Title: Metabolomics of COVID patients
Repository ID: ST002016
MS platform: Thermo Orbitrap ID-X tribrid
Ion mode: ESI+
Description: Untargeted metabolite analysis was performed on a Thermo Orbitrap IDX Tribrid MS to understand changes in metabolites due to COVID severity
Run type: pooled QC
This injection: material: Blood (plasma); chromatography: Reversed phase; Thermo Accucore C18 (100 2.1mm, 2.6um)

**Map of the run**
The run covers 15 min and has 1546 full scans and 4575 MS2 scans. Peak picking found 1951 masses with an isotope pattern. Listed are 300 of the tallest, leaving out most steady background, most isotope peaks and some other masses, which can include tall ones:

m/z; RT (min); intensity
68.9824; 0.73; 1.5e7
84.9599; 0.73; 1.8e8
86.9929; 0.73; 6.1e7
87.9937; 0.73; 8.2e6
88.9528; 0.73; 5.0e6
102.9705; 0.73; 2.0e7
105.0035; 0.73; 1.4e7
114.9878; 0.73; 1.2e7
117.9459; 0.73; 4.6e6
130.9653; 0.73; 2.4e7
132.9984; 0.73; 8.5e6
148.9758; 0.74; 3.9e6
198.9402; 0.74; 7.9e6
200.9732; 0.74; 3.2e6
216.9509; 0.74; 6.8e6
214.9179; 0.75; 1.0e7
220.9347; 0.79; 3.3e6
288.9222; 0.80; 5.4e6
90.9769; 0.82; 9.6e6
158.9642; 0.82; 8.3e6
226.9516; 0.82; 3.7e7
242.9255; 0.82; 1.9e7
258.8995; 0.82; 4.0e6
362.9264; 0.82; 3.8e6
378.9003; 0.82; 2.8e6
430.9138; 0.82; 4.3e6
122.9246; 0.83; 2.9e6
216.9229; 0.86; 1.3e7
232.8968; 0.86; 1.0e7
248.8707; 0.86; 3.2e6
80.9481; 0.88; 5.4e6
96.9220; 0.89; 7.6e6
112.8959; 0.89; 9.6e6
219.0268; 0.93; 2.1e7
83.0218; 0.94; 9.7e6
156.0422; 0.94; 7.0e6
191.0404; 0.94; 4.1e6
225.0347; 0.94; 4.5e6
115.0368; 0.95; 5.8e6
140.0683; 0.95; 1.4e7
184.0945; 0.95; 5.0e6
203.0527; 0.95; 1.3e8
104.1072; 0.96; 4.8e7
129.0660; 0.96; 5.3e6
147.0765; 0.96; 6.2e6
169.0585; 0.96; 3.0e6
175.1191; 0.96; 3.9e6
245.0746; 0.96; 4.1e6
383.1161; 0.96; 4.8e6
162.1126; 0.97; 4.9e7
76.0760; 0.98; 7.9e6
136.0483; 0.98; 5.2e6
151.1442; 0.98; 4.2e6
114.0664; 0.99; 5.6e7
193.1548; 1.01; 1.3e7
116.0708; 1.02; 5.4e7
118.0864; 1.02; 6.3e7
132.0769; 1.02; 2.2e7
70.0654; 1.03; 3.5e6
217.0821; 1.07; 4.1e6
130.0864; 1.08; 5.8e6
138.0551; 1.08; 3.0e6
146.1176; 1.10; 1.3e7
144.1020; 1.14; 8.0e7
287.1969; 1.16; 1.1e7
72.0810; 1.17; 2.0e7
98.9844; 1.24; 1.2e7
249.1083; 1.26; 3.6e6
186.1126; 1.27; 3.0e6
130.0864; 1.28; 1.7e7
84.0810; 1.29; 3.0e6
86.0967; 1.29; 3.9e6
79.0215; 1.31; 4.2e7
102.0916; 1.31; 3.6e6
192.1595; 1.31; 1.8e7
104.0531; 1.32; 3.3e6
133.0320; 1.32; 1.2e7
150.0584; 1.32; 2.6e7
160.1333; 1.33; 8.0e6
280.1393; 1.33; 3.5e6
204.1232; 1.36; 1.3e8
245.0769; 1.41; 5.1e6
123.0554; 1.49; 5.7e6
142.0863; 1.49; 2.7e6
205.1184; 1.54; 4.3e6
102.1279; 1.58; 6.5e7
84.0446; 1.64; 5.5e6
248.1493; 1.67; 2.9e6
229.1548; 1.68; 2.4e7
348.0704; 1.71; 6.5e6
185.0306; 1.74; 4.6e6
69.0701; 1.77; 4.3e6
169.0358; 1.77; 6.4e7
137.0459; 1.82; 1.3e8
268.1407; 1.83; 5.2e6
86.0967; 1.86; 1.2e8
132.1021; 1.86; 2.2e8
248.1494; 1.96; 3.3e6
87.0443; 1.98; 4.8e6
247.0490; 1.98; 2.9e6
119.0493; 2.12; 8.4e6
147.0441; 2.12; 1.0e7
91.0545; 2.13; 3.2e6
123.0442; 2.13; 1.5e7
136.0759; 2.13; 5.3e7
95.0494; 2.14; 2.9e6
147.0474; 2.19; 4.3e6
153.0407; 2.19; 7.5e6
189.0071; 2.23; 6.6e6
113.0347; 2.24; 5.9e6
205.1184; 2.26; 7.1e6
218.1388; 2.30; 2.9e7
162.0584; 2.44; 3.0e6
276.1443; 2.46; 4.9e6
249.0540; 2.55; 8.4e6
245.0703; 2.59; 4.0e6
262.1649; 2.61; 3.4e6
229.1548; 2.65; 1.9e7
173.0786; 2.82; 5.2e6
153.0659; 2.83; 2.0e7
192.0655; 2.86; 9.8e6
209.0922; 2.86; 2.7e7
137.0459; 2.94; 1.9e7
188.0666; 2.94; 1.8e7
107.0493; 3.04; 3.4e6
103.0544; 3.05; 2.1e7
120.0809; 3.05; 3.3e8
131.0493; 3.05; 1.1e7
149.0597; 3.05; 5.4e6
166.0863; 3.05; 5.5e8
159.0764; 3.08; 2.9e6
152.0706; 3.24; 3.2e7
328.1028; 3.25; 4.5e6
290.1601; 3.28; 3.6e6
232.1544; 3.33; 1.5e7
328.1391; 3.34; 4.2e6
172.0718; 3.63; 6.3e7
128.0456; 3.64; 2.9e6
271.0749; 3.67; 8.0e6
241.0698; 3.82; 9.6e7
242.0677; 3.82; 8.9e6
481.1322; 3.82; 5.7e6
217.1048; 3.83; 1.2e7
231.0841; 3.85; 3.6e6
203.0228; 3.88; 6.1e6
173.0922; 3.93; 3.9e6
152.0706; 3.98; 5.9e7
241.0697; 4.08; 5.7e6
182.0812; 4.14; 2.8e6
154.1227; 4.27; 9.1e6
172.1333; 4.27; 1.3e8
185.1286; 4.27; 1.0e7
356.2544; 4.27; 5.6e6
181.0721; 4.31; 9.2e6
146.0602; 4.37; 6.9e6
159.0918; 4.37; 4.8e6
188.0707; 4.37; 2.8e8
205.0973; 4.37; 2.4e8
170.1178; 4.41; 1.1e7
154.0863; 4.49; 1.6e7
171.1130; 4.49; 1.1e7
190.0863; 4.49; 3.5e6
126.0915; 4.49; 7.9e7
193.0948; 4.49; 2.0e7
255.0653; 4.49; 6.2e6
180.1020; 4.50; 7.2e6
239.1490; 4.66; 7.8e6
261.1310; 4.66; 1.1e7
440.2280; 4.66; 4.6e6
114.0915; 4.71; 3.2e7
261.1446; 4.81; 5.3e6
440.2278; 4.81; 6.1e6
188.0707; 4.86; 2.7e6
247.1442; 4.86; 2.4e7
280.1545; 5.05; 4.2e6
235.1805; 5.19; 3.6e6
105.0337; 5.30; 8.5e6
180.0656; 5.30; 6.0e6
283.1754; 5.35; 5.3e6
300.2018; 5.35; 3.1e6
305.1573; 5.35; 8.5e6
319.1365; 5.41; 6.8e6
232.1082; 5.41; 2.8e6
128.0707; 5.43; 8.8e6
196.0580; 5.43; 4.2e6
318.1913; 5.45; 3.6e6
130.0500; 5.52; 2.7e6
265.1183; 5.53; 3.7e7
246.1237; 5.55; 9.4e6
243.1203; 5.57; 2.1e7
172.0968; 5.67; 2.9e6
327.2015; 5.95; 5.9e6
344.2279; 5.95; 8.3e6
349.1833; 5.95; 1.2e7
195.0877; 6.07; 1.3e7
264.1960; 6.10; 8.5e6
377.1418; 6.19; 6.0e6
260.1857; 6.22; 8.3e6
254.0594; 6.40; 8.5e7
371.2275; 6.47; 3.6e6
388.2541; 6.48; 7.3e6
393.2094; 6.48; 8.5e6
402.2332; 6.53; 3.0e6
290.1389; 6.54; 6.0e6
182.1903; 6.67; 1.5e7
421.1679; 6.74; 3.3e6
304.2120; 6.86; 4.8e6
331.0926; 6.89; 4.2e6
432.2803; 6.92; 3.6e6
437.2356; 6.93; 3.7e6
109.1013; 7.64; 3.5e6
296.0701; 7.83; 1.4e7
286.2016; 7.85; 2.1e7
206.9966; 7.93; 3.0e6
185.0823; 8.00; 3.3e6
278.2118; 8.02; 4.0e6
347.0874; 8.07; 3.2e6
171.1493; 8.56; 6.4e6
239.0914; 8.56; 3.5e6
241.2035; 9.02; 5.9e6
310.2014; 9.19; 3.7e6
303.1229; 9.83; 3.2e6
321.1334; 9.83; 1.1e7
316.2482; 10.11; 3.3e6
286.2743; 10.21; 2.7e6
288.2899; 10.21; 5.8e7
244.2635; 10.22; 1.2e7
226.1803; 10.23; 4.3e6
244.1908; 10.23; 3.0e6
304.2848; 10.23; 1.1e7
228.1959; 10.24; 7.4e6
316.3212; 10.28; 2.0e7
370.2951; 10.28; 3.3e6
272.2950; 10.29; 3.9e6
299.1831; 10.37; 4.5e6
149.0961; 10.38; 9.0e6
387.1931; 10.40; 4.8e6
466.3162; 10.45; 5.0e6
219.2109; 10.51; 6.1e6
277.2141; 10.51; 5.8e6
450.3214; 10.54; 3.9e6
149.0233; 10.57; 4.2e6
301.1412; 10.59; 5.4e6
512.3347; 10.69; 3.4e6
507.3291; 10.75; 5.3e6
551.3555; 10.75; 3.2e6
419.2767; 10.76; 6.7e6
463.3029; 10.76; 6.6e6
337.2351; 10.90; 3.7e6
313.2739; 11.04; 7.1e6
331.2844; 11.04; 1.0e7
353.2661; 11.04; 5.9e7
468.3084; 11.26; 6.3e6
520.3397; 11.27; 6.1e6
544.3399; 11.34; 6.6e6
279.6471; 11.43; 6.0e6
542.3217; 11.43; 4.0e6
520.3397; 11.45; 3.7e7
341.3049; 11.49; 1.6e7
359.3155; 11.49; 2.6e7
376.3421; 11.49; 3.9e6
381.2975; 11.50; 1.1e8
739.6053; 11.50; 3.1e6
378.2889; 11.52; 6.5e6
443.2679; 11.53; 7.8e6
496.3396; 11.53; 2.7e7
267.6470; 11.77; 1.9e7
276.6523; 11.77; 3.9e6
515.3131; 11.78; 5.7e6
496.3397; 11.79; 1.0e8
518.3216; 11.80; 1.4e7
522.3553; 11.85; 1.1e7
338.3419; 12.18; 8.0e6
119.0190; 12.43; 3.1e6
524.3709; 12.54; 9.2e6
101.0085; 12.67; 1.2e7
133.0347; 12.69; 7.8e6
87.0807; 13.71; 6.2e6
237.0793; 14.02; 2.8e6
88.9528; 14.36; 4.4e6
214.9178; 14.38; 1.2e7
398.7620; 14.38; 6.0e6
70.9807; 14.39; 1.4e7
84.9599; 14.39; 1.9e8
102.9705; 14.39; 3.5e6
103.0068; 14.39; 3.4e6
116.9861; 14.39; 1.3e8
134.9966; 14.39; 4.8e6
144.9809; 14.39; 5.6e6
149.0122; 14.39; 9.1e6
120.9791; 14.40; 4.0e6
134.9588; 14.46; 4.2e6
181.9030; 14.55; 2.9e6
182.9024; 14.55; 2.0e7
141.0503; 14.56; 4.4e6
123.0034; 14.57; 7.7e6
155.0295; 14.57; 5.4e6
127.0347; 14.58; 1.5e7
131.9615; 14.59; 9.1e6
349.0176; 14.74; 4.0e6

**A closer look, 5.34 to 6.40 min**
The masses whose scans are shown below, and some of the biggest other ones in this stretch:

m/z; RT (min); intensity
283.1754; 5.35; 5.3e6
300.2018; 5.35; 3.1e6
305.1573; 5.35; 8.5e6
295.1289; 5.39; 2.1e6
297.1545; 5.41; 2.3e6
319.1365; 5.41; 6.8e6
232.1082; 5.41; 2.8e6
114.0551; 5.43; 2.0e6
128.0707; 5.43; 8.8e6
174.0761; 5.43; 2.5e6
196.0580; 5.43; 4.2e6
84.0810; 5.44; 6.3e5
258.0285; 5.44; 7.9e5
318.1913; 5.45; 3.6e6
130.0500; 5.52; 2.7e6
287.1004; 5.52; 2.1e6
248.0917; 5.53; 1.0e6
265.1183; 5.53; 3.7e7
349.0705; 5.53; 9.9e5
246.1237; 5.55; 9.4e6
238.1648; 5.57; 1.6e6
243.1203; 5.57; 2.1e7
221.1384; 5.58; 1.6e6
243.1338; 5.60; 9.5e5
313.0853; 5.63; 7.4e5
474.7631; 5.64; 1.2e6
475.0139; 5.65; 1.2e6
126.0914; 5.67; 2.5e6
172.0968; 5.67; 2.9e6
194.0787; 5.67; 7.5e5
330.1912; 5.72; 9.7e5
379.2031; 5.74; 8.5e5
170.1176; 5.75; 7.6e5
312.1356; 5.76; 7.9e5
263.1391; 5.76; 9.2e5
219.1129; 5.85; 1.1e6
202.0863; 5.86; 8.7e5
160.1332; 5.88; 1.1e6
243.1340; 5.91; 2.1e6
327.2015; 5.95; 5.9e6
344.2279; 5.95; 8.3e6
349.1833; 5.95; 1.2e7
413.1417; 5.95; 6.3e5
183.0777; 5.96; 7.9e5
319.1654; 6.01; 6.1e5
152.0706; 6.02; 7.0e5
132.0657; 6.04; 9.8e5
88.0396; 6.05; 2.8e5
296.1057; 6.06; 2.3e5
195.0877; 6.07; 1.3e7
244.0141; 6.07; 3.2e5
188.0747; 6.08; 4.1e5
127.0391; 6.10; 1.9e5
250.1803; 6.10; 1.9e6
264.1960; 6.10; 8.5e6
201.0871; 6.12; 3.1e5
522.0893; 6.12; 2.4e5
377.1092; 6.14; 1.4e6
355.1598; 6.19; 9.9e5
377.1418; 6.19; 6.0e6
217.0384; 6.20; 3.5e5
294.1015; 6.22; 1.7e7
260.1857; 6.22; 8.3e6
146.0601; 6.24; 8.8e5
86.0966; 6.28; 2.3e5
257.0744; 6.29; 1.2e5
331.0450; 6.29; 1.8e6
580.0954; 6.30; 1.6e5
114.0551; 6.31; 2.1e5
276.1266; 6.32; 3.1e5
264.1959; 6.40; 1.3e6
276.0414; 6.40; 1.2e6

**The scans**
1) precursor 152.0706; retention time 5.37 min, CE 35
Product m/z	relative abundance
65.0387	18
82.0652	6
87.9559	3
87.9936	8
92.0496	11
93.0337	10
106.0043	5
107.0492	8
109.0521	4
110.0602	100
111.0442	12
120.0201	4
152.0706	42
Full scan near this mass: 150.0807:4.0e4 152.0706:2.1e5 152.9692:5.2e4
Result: [M+H]+ of C8H9NO2; best candidate, uncertain: Acetaminophen, CC(=O)Nc1ccc(O)cc1. Likely class: Phenols.
Possible structures for C8H9NO2 [M+H]+ (probability): Acetaminophen, CC(=O)Nc1ccc(O)cc1 (0.57) | something else (0.43)
Fragment ions: 65.0387 = C5H5+ (loss of C3H5NO2) | 82.0652 = C5H8N+ (loss of C3H2O2) | 92.0496 = C6H6N+ (loss of C2H4O2) | 93.0337 = C6H5O+ (loss of C2H5NO) | 107.0492 = C7H7O+ (loss of CH3NO) | 110.0602 = C6H8NO+ (loss of C2H2O) | 111.0442 = C6H7O2+ (loss of C2H3N) | 152.0706 = precursor

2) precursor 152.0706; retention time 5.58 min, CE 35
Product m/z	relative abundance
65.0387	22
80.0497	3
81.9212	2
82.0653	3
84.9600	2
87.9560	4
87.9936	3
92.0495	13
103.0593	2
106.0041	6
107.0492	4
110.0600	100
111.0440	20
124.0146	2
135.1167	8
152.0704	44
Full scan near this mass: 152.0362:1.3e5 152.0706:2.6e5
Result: Neutral formula C8H9NO2 ([M+H]+); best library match Acetaminophen, SMILES CC(=O)Nc1ccc(O)cc1. Alternative with the same formula: 3-Acetamidophenol (CC(=O)Nc1cccc(O)c1).
Fragment ions: 65.0387 = C5H5+ (loss of C3H5NO2) | 82.0653 = C5H8N+ (loss of C3H2O2) | 92.0495 = C6H6N+ (loss of C2H4O2) | 110.0600 = C6H8NO+ (loss of C2H2O) | 111.0440 = C6H7O2+ (loss of C2H3N) | 152.0704 = precursor

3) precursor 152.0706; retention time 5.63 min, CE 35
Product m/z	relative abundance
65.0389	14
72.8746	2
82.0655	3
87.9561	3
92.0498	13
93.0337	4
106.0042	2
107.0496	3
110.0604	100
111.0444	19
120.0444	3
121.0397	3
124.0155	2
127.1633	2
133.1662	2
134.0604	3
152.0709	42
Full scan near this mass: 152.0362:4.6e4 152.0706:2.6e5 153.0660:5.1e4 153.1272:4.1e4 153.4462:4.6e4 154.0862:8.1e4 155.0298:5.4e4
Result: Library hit: Acetaminophen; C8H9NO2; [M+H]+; CC(=O)Nc1ccc(O)cc1. Ambiguous: 2-Acetamidophenol (CC(=O)Nc1ccccc1O) fits too.
Fragment ions: 65.0389 = C5H5+ (loss of C3H5NO2) | 82.0655 = C5H8N+ (loss of C3H2O2) | 92.0498 = C6H6N+ (loss of C2H4O2) | 93.0337 = C6H5O+ (loss of C2H5NO) | 110.0604 = C6H8NO+ (loss of C2H2O) | 111.0444 = C6H7O2+ (loss of C2H3N) | 134.0604 = C8H8NO+ (loss of H2O) | 152.0709 = precursor

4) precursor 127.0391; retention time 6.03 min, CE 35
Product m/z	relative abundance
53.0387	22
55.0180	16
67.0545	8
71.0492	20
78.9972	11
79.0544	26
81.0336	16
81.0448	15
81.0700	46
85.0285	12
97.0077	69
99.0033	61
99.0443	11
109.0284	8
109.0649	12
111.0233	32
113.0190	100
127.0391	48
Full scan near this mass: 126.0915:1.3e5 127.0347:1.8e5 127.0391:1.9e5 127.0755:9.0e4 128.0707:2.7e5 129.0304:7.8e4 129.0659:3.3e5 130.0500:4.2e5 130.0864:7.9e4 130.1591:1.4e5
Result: Tentative composition C6H7O3+. Some main peaks are unassigned, so the spectrum may be mixed. The spectrum may be mixed.

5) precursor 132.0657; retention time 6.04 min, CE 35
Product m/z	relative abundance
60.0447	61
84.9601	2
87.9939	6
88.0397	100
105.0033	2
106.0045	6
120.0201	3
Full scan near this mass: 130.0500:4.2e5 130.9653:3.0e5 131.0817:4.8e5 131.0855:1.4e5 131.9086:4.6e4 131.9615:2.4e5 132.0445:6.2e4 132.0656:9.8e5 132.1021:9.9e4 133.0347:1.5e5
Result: C5H10NO3+; most likely C5H9NO3 as [M+H]+. No structure assigned.
Fragment ions: 60.0447 = C2H6NO+ (loss of C3H4O2) | 88.0397 = C3H6NO2+ (loss of C2H4O)

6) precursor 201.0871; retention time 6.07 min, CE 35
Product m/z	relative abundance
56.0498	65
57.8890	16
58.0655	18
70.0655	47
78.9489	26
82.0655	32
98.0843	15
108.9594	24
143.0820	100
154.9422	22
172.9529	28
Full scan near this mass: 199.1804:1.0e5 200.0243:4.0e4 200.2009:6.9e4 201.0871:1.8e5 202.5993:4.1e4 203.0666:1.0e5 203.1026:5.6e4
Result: Tentative composition C8H13N2O4+. Possibly formed in the source.
Fragment ions: 56.0498 = C3H6N+ | 58.0655 = C3H8N+ | 70.0655 = C4H8N+ | 82.0655 = C5H8N+ | 143.0820 = C6H11N2O2+ (loss of C2H2O2)

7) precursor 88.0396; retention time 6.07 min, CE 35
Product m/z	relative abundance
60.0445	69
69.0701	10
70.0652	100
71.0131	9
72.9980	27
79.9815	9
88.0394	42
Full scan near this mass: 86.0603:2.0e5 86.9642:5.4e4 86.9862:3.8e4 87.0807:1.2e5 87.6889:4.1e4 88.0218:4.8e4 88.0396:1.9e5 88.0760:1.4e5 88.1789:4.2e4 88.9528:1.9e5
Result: C3H6NO2+; most likely C3H5NO2 as [M+H]+. No structure assigned. The spectrum may be mixed.

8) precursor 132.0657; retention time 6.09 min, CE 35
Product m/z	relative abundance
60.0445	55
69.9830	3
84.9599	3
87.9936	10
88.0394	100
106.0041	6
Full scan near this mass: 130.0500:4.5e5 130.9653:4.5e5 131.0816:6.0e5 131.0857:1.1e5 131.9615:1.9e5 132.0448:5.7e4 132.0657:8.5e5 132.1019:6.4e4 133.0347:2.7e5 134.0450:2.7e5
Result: C5H10NO3+; most likely C5H9NO3 as [M+H]+. No structure assigned.
Fragment ions: 60.0445 = C2H6NO+ (loss of C3H4O2) | 88.0394 = C3H6NO2+ (loss of C2H4O)

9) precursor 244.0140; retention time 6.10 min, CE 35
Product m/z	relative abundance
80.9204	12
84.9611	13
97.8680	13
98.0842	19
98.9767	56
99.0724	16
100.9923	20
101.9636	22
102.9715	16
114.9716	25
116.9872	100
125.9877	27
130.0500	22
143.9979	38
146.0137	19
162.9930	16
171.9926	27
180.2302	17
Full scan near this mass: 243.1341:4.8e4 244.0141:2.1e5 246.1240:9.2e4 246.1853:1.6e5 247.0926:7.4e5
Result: Likely iron adduct ion: FeC7H12N2O4+.

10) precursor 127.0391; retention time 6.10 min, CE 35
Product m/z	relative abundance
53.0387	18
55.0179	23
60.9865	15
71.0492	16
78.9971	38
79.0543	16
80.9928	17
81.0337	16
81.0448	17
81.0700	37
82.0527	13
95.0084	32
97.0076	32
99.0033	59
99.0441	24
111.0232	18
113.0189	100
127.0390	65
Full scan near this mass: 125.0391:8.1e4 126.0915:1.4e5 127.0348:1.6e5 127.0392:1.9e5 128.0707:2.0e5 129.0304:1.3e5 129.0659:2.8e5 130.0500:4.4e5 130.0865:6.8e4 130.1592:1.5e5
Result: Tentative composition C6H7O3+. Some main peaks are unassigned, so the spectrum may be mixed.

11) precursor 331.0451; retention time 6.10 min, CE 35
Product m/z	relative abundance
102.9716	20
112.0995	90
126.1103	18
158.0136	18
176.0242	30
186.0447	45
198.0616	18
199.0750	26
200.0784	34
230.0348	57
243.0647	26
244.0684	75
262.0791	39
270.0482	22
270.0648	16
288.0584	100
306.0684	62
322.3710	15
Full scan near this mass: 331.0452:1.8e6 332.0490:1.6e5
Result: Likely calcium adduct ion: CaC10H15N2O8+. This scan alone may not settle the call.

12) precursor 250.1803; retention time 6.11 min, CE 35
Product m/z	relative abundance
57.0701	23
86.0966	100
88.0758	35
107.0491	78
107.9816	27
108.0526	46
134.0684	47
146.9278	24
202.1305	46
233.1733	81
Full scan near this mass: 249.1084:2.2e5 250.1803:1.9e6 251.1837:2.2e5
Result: Tentative composition C15H24NO2+. Some main peaks are unassigned, so the spectrum may be mixed.

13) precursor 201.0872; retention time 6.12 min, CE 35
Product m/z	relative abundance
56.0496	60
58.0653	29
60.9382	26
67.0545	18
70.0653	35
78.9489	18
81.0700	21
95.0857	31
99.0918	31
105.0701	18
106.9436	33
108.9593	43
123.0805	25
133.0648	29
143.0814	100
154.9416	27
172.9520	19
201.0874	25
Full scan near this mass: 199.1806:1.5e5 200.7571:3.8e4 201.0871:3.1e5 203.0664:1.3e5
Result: Tentative composition C8H13N2O4+. Possibly formed in the source.
Fragment ions: 56.0496 = C3H6N+ | 58.0653 = C3H8N+ | 67.0545 = C5H7+ | 70.0653 = C4H8N+ | 81.0700 = C6H9+ | 95.0857 = C7H11+ | 99.0918 = C5H11N2+ | 143.0814 = C6H11N2O2+ (loss of C2H2O2) | 201.0874 = precursor

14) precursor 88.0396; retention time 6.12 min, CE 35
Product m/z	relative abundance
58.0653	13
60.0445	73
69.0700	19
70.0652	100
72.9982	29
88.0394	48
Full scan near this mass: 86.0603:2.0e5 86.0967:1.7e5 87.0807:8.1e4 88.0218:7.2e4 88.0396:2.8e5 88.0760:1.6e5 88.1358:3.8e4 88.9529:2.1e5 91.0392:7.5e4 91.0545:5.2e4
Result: Tentative composition C3H6NO2+. Possibly formed in the source.

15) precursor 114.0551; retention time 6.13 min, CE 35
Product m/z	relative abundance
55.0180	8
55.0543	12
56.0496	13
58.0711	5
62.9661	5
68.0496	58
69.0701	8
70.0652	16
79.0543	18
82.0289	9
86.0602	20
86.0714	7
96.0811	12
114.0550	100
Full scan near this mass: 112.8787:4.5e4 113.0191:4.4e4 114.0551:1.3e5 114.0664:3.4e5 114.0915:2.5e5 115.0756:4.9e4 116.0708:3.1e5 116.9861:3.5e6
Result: C5H8NO2+; most likely C5H7NO2 as [M+H]+. No structure assigned. The spectrum may be mixed.
Fragment ions: 55.0180 = C3H3O+ (loss of C2H5NO) | 55.0543 = C4H7+ (loss of CHNO2) | 56.0496 = C3H6N+ (loss of C2H2O2) | 68.0496 = C4H6N+ (loss of CH2O2) | 70.0652 = C4H8N+ (loss of CO2) | 82.0289 = C4H4NO+ (loss of CH4O) | 86.0602 = C4H8NO+ (loss of CO) | 114.0550 = precursor

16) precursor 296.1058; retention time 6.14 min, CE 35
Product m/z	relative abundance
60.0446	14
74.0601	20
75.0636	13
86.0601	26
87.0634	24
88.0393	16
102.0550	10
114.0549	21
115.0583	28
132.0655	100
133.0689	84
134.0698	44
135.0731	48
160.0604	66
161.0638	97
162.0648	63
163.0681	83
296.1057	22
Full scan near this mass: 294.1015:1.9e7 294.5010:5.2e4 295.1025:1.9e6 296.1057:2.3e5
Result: Fragments with one fitting formula: 132.0655 C5H10NO3+, 114.0549 C5H8NO2+, 102.0550 C4H8NO2+, 88.0393 C3H6NO2+, 86.0601 C4H8NO+, 74.0601 C3H8NO+, 60.0446 C2H6NO+.

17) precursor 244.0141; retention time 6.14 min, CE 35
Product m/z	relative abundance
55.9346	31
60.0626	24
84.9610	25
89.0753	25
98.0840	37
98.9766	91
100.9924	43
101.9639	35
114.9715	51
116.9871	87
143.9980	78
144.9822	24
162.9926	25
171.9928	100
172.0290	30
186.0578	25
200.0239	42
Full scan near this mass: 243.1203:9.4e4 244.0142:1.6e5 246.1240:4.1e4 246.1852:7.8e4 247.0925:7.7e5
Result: Likely iron adduct ion: FeC7H12N2O4+.

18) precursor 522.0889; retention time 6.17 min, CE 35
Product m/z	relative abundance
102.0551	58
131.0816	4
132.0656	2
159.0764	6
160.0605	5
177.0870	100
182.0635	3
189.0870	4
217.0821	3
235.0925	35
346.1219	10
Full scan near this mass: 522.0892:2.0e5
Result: Fragments with one fitting formula: 160.0605 C6H10NO4+, 159.0764 C6H11N2O3+, 102.0551 C4H8NO2+. Tentative formulas, best first: C14H26N3O14P2+, score 0.41; C26H21ClN3O5S+, score 0.08.

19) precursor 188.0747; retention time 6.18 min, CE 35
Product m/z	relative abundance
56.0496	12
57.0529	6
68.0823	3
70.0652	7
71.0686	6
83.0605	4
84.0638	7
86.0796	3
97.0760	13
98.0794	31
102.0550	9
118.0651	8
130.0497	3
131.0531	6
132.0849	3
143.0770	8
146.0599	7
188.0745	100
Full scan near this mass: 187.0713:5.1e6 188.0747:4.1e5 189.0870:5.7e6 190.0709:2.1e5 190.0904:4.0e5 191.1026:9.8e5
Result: Ion formula C7H11N2O4+; adduct and structure open. What was isolated is the M+1 isotope of that ion.

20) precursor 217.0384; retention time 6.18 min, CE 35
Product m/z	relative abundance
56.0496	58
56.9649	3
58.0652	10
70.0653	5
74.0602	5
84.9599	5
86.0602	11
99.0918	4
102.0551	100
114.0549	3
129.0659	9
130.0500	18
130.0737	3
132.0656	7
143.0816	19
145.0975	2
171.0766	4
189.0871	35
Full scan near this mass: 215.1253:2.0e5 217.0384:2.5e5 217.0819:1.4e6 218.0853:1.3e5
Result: Fragments with one fitting formula: 130.0500 C5H8NO3+, 129.0659 C5H9N2O2+, 102.0551 C4H8NO2+, 86.0602 C4H8NO+, 58.0652 C3H8N+, 56.0496 C3H6N+. The spectrum may be mixed.

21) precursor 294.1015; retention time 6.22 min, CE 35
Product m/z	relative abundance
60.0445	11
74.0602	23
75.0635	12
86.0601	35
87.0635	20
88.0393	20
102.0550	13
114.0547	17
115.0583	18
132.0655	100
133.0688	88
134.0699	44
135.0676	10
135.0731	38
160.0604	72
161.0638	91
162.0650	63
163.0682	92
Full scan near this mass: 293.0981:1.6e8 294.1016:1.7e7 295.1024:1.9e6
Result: Ion formula C10H17N2O8+; adduct and structure open. What was isolated is the M+1 isotope of that ion.

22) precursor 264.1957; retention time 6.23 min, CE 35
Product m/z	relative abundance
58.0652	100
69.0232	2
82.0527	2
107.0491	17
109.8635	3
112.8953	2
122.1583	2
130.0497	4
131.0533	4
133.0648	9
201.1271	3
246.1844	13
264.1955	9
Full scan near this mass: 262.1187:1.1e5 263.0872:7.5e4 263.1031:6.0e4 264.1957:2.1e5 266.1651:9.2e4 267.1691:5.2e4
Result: C16H25NO2, seen as [M+H]+. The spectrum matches Desvenlafaxine, CN(C)CC(c1ccc(O)cc1)C1(O)CCCCC1 (MSI level 2). No standard was run, so an isomer is possible.
Fragment ions: 58.0652 = C3H8N+ dimethyliminium | 107.0491 = C7H7O+ | 133.0648 = C9H9O+ | 201.1271 = C14H17O+ | 246.1844 = C16H24NO+ (loss of H2O) | 264.1955 = precursor

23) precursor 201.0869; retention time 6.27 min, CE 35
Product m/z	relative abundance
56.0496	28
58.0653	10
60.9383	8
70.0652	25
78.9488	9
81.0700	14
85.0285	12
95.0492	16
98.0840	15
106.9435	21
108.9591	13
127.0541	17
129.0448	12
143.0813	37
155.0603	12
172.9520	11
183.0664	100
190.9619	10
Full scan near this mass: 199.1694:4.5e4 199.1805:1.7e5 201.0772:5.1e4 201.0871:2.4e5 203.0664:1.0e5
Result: Tentative composition C8H13N2O4+. Possibly formed in the source.

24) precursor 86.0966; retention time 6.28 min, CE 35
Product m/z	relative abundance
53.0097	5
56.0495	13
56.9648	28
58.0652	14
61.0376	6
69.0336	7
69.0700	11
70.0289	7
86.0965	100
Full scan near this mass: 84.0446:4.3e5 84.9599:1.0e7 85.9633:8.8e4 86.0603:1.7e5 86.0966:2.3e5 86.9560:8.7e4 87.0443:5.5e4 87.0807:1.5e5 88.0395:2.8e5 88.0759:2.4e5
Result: C5H12N+; most likely C5H11N as [M+H]+. No structure assigned. The spectrum may be mixed.

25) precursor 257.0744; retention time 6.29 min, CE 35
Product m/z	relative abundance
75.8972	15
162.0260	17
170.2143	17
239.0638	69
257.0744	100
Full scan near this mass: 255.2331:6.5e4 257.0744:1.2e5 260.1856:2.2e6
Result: [M+Na]+ of C8H14N2O6; best candidate, uncertain: Ethylenediaminetriacetic acid, O=C(O)CNCCN(CC(=O)O)CC(=O)O. Another ion of the same compound would help confirm this.
Fragment ions: 239.0638 = C8H12N2NaO5+ (loss of H2O) | 257.0744 = precursor

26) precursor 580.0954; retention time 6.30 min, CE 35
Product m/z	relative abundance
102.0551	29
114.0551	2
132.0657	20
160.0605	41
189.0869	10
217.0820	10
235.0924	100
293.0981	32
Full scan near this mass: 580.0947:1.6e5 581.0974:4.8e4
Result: Fragments with one fitting formula: 160.0605 C6H10NO4+, 132.0657 C5H10NO3+, 102.0551 C4H8NO2+. Tentative formulas, best first: C16H28N3O16P2+, score 0.20.

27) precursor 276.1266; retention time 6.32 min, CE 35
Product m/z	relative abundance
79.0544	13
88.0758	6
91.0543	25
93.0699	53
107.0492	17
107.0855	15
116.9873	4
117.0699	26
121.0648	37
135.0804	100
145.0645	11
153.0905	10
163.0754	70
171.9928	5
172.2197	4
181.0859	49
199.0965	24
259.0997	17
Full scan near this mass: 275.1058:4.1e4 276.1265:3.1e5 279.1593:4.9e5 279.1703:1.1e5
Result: Ion formula C12H22NO4S+; adduct and structure open.
Fragment ions: 79.0544 = C6H7+ | 91.0543 = C7H7+ | 93.0699 = C7H9+ | 107.0492 = C7H7O+ | 107.0855 = C8H11+ | 117.0699 = C9H9+ | 121.0648 = C8H9O+ | 135.0804 = C9H11O+ | 145.0645 = C10H9O+ | 153.0905 = C9H13O2+ | 163.0754 = C10H11O2+ | 181.0859 = C10H13O3+ | 199.0965 = C10H15O4+ (loss of C2H7NS) | 259.0997 = C12H19O4S+ (loss of NH3)

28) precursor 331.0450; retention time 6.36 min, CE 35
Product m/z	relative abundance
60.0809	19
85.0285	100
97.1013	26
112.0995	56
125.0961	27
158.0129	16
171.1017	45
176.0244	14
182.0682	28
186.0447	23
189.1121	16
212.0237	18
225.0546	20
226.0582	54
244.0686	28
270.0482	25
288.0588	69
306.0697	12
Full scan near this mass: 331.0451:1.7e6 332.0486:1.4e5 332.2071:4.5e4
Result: Likely calcium adduct ion: CaC10H15N2O8+. This scan alone may not settle the call.

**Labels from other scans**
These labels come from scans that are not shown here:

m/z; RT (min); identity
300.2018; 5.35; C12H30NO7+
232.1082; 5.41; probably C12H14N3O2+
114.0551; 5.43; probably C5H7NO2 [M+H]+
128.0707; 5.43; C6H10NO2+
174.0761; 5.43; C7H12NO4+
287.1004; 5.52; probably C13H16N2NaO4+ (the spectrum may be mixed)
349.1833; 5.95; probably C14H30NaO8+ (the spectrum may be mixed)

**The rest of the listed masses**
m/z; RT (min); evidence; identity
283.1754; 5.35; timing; probably [M+H]+ of the molecule that gives 300.2018 (C12H26O7)
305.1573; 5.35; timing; probably [M+Na]+ of the molecule that gives 300.2018 (C12H26O7)
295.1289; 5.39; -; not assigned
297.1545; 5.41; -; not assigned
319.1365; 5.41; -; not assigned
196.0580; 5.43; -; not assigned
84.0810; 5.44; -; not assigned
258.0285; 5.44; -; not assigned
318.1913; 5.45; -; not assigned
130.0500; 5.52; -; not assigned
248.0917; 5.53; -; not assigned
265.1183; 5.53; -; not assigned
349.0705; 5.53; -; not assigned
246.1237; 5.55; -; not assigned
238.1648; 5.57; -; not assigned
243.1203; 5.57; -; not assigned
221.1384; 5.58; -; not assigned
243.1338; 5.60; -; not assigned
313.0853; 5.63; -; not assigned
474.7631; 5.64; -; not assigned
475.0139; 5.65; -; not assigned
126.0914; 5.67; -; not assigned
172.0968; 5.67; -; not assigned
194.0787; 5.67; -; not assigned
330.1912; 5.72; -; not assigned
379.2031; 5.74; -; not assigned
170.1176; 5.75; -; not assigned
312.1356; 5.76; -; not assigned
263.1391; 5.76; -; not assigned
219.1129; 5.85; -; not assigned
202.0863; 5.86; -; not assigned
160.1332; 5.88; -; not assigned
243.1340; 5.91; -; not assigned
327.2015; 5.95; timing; probably [M+H]+ of the molecule that gives 349.1833 (C14H30O8)
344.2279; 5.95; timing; probably [M+NH4]+ of the molecule that gives 349.1833 (C14H30O8)
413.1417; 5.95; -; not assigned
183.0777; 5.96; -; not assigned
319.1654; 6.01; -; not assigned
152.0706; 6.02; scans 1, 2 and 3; putatively Acetaminophen or an isomer, C8H9NO2 [M+H]+
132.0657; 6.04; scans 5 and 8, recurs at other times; probably C5H9NO3 [M+H]+ (perhaps background, or a peak's tail)
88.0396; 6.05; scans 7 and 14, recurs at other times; probably C3H5NO2 [M+H]+ (the spectrum may be mixed) (perhaps background, or a peak's tail)
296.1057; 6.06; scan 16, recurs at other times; not assigned (perhaps background, or a peak's tail)
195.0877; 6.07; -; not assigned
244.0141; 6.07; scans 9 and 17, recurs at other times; probably an iron adduct ion (perhaps background, or a peak's tail)
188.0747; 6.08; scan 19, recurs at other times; perhaps an isotope peak of C7H11N2O4+ (perhaps background, or a peak's tail)
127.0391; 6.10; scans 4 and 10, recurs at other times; tentatively C6H7O3+ (the spectrum may be mixed) (perhaps background, or a peak's tail)
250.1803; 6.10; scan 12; tentatively C15H24NO2+ (the spectrum may be mixed)
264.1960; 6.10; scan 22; putatively Desvenlafaxine, C16H25NO2 [M+H]+
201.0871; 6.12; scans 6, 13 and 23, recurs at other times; tentatively C8H13N2O4+ (perhaps background, or a peak's tail)
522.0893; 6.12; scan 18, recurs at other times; not assigned (perhaps background, or a peak's tail)
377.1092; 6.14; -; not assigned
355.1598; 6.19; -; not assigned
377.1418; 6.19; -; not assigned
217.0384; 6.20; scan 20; not assigned
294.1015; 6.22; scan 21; perhaps an isotope peak of C10H17N2O8+
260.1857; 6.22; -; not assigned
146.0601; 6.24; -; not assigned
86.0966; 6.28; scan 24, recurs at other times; probably C5H11N [M+H]+ (the spectrum may be mixed) (perhaps background, or a peak's tail)
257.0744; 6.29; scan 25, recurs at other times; tentatively Ethylenediaminetriacetic acid, C8H14N2O6 [M+Na]+ (perhaps background, or a peak's tail)
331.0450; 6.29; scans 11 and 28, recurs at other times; probably a calcium adduct ion (perhaps background, or a peak's tail)
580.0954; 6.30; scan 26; not assigned
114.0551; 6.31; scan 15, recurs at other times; probably C5H7NO2 [M+H]+ (the spectrum may be mixed) (perhaps background, or a peak's tail)
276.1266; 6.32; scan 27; C12H22NO4S+
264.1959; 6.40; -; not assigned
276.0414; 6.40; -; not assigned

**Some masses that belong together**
- At 5.35 min, 3 masses probably come from one molecule, C12H26O7: 300.2018 [M+NH4]+, 283.1754 [M+H]+ and 305.1573 [M+Na]+.
- At 5.95 min, 3 masses probably come from one molecule, C14H30O8: 349.1833 [M+Na]+, 327.2015 [M+H]+ and 344.2279 [M+NH4]+.